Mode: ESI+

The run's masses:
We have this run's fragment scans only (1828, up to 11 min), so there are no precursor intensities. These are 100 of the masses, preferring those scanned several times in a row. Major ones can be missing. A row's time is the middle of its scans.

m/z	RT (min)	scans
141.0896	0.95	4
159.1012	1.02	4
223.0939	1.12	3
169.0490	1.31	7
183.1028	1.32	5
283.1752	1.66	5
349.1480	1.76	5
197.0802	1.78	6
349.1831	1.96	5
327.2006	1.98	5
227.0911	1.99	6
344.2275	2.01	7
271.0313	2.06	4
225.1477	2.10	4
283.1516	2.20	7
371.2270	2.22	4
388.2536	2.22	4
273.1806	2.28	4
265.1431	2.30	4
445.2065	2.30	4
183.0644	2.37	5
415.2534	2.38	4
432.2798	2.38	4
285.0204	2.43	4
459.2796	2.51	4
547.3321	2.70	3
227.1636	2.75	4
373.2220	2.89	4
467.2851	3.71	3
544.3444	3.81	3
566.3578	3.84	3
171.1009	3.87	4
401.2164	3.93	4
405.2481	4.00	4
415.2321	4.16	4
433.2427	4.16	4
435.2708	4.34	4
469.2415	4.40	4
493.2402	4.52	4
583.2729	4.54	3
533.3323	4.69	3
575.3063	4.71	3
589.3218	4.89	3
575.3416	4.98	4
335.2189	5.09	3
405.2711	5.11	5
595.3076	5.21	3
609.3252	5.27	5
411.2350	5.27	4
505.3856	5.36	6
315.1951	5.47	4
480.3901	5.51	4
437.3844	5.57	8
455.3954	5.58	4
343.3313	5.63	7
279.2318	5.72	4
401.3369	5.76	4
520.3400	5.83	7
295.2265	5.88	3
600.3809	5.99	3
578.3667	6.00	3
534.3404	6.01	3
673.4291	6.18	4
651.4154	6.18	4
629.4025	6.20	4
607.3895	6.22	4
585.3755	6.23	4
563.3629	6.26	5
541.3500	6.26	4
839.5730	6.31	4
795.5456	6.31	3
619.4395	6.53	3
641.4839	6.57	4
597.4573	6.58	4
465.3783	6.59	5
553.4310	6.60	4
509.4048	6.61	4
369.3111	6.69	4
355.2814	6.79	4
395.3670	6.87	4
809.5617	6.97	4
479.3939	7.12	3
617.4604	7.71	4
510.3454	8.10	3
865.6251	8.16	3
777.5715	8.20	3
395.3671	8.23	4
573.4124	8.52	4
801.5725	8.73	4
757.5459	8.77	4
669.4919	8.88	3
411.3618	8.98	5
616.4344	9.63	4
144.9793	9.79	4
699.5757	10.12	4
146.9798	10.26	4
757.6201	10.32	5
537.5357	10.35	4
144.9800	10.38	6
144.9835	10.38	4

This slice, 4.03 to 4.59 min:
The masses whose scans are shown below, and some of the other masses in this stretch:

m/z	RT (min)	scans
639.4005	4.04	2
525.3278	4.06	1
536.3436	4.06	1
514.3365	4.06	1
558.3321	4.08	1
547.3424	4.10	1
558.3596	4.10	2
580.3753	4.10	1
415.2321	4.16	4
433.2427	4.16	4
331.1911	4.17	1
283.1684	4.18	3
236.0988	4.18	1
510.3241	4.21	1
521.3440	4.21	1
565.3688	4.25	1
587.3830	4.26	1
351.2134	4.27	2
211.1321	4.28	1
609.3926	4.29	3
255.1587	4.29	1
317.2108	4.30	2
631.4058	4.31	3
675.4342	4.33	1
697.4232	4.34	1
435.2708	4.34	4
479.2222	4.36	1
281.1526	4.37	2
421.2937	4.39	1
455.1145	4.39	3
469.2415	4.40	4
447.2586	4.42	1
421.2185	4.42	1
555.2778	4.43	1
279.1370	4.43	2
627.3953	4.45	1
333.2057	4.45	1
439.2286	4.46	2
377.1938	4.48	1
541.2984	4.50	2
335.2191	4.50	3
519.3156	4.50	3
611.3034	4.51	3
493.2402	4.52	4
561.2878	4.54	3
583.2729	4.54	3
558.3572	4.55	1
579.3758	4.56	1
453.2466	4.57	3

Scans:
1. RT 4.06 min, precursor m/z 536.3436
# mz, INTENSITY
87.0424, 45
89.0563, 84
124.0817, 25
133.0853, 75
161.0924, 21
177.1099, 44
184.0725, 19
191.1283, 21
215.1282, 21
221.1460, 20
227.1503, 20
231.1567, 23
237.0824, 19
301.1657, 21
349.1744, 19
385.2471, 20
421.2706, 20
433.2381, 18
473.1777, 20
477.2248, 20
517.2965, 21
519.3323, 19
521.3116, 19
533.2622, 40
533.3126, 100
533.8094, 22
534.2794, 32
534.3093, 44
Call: Tentative composition C26H50NO10+.

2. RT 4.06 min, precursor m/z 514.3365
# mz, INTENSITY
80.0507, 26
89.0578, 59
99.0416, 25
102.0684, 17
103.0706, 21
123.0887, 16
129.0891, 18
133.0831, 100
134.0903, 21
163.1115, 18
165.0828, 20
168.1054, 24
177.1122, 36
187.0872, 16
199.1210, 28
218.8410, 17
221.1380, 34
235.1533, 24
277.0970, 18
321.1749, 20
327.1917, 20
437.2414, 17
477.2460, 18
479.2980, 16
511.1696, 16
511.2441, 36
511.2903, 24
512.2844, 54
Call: Tentative composition C27H48NO8+. A better scan would help confirm this.

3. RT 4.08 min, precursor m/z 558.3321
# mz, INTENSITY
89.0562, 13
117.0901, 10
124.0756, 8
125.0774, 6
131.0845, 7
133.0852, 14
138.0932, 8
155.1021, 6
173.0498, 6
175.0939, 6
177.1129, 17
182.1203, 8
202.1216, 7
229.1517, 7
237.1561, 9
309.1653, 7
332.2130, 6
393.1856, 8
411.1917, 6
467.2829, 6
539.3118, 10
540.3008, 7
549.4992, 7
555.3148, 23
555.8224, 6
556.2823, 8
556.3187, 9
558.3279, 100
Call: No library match. No confident formula. Small ions: 131.0845 C10H11+, 117.0901 C6H13O2+.

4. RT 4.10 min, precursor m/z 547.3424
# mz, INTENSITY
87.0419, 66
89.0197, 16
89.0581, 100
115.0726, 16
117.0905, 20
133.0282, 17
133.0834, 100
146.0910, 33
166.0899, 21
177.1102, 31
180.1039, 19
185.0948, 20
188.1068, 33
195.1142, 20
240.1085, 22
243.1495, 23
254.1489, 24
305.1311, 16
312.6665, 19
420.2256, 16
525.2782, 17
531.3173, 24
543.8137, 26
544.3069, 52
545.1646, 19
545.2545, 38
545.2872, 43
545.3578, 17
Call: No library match. No confident formula. Small ions: 146.0910 C5H12N3O2+, 117.0905 C6H13O2+.

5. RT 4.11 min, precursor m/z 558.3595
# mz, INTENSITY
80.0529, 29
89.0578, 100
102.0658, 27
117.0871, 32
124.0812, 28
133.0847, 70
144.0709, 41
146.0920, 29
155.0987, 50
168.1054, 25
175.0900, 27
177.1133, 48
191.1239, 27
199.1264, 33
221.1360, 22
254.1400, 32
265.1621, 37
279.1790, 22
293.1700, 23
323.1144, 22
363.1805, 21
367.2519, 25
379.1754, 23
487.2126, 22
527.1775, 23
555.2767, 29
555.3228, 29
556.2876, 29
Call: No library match. No confident formula.

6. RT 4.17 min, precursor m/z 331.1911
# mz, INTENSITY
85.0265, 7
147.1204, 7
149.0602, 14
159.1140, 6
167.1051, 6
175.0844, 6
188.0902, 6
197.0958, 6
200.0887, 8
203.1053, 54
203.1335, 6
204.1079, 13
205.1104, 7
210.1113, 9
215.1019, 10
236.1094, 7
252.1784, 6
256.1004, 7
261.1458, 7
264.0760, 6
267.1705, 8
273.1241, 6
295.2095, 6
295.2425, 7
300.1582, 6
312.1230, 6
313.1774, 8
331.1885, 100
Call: C20H27O4+; most likely C20H26O4 as [M+H]+. No structure assigned.

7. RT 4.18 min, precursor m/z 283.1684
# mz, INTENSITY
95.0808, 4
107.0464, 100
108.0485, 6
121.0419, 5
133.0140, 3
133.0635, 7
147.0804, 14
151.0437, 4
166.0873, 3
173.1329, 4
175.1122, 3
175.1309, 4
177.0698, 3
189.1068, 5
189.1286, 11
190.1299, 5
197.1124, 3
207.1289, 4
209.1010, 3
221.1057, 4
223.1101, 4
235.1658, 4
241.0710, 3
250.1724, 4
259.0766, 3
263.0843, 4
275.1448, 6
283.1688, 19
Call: Ion formula C19H23O2+; adduct and structure open. A better scan would help confirm this. Much of the strong signal is not assigned to this ion.

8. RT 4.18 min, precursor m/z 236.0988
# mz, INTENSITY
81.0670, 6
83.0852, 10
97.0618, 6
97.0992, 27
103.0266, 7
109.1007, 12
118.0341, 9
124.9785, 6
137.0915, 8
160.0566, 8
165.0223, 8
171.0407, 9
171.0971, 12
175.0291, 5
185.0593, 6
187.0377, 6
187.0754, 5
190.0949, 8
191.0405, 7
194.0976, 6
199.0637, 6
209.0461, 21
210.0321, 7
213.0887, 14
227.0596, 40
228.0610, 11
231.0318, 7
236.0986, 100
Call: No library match. No confident formula. Precursor loses C2H7N to 191.0405. Small ions: 83.0852 C6H11+.

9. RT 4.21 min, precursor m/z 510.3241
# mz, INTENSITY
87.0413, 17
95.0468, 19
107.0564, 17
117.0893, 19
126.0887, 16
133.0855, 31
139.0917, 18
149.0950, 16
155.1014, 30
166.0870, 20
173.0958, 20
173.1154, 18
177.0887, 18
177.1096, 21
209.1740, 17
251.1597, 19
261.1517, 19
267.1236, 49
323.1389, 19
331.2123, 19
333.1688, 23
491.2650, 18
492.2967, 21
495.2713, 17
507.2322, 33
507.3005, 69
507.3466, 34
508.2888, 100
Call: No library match. No confident formula. Small ions: 149.0950 C10H13O+.

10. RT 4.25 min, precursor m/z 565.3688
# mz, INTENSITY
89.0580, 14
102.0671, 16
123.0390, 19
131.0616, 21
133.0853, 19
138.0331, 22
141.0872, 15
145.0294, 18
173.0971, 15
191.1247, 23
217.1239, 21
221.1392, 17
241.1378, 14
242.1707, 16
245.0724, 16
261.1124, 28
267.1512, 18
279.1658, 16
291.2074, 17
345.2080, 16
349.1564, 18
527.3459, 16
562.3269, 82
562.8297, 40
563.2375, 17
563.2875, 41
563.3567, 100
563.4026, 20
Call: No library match. No confident formula.

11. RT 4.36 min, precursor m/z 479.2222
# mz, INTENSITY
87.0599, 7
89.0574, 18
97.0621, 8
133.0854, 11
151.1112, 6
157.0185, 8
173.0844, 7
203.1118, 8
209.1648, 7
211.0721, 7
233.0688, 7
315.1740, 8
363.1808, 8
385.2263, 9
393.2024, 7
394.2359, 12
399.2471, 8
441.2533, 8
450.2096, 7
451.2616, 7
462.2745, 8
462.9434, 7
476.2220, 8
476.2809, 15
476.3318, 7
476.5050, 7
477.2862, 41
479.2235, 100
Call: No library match. No confident formula. Small ions: 151.1112 C10H15O+.

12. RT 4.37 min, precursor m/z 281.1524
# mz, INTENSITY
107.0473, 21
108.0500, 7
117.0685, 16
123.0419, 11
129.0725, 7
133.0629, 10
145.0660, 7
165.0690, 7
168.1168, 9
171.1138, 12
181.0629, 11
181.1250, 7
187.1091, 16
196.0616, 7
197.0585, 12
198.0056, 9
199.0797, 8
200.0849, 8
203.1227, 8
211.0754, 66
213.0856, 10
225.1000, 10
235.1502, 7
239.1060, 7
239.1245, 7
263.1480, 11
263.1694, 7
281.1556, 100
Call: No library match. No confident formula. Small ions: 117.0685 C9H9+.

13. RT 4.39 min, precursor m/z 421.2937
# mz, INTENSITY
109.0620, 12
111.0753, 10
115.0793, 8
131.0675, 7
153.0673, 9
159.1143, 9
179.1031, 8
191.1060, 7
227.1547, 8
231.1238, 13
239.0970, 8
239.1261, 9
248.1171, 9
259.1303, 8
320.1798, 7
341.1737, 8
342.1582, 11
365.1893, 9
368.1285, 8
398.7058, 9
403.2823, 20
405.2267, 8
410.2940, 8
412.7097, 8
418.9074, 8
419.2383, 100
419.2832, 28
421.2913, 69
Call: Tentative composition C25H41O5+. A better scan would help confirm this.

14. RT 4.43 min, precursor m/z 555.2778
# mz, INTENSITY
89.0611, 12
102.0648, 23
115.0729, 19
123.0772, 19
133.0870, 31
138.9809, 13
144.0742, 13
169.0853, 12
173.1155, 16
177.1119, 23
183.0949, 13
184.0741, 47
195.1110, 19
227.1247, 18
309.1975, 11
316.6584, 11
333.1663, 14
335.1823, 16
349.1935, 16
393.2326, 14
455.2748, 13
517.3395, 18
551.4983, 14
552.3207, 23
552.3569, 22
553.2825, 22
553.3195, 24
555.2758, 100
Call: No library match. No confident formula. Small ions: 169.0853 C9H13O3+, 102.0648 C3H8N3O+.

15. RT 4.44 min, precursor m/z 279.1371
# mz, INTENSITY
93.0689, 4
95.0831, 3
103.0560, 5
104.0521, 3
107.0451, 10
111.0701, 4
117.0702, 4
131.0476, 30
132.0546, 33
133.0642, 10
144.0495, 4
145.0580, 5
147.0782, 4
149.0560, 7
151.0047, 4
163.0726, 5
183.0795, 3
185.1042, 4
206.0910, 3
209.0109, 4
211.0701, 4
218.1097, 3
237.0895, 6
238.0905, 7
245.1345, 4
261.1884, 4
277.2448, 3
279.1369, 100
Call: Tentative composition C19H19O2+. A better scan would help confirm this.

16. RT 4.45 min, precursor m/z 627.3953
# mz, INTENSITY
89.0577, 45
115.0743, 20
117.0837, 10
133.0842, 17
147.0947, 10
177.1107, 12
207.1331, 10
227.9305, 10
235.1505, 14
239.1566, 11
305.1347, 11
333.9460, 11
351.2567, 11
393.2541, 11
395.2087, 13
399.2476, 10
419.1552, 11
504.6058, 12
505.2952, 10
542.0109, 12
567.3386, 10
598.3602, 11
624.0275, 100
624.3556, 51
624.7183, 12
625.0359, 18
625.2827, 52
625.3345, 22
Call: Tentative composition C30H59O13+. Much of the strong signal is not assigned to this ion.

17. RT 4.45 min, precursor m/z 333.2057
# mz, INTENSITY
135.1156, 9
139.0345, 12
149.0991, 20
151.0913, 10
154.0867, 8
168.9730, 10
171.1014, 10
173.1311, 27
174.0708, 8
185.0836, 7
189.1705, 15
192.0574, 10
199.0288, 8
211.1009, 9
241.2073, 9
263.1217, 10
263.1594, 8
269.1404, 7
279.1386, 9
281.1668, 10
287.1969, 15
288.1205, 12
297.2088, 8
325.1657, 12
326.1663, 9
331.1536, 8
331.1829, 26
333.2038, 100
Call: Ion formula C20H29O4+; adduct and structure open.

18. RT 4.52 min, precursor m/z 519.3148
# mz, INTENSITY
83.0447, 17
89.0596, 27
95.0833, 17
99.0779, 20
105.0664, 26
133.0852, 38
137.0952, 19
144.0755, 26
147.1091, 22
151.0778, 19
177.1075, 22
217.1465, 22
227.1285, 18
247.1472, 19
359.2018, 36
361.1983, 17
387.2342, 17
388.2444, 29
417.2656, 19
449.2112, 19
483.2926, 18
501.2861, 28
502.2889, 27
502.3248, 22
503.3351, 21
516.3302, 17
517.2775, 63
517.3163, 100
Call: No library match. No confident formula. Small ions: 144.0755 C5H10N3O2+, 137.0952 C9H13O+, 89.0596 C4H9O2+. Possible markers: 89.0596 (polyethylene glycol unit).

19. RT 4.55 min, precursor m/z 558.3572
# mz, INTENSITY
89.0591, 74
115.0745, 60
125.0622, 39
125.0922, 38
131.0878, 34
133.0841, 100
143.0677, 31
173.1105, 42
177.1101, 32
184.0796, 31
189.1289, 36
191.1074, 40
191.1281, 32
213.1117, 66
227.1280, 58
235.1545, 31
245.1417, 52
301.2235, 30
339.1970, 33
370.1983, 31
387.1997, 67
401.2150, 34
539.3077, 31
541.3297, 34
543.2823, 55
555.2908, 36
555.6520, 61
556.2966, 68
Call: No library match. No confident formula. Small ions: 115.0745 C6H11O2+, 89.0591 C4H9O2+. Possible markers: 89.0591 (polyethylene glycol unit).

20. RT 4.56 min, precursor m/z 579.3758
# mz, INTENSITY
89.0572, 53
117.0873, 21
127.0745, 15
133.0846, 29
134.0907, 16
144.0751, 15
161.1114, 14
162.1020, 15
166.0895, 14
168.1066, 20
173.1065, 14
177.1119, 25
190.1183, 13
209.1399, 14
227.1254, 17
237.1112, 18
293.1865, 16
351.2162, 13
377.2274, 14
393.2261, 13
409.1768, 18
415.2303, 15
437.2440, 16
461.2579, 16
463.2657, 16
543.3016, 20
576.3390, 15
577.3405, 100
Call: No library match. No confident formula. Small ions: 173.1065 C11H13N2+, 144.0751 C5H10N3O2+, 127.0745 C7H11O2+.

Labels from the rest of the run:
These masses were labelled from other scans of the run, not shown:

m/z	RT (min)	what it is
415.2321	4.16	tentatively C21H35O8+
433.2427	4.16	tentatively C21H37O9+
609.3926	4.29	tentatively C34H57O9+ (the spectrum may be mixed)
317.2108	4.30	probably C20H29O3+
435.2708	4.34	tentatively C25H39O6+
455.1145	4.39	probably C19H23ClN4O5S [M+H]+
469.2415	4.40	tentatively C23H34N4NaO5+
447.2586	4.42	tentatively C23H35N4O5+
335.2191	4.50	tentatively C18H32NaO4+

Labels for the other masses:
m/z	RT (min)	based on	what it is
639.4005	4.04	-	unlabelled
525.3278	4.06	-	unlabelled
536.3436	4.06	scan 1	tentatively C26H50NO10+
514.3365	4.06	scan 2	tentatively C27H48NO8+
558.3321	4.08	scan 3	unlabelled
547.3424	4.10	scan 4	unlabelled
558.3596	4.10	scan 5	unlabelled
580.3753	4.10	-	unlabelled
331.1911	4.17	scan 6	probably C20H26O4 [M+H]+
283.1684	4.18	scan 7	probably C19H23O2+ (the spectrum may be mixed)
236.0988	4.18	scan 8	unlabelled
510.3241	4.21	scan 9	unlabelled
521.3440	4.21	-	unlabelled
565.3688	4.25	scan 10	unlabelled
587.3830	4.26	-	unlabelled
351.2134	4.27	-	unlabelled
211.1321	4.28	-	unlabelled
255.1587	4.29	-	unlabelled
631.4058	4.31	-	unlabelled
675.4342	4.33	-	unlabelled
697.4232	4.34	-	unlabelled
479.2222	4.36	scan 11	unlabelled
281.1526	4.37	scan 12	unlabelled
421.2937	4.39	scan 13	tentatively C25H41O5+
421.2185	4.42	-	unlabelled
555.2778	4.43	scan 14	unlabelled
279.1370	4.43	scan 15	tentatively C19H19O2+
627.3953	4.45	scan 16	tentatively C30H59O13+ (the spectrum may be mixed)
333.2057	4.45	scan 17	probably C20H29O4+
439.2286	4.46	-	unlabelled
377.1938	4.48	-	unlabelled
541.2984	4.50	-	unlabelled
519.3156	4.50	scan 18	unlabelled
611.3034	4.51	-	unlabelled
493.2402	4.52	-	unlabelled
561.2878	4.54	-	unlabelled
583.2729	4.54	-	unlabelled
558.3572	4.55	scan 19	unlabelled
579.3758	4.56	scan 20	unlabelled
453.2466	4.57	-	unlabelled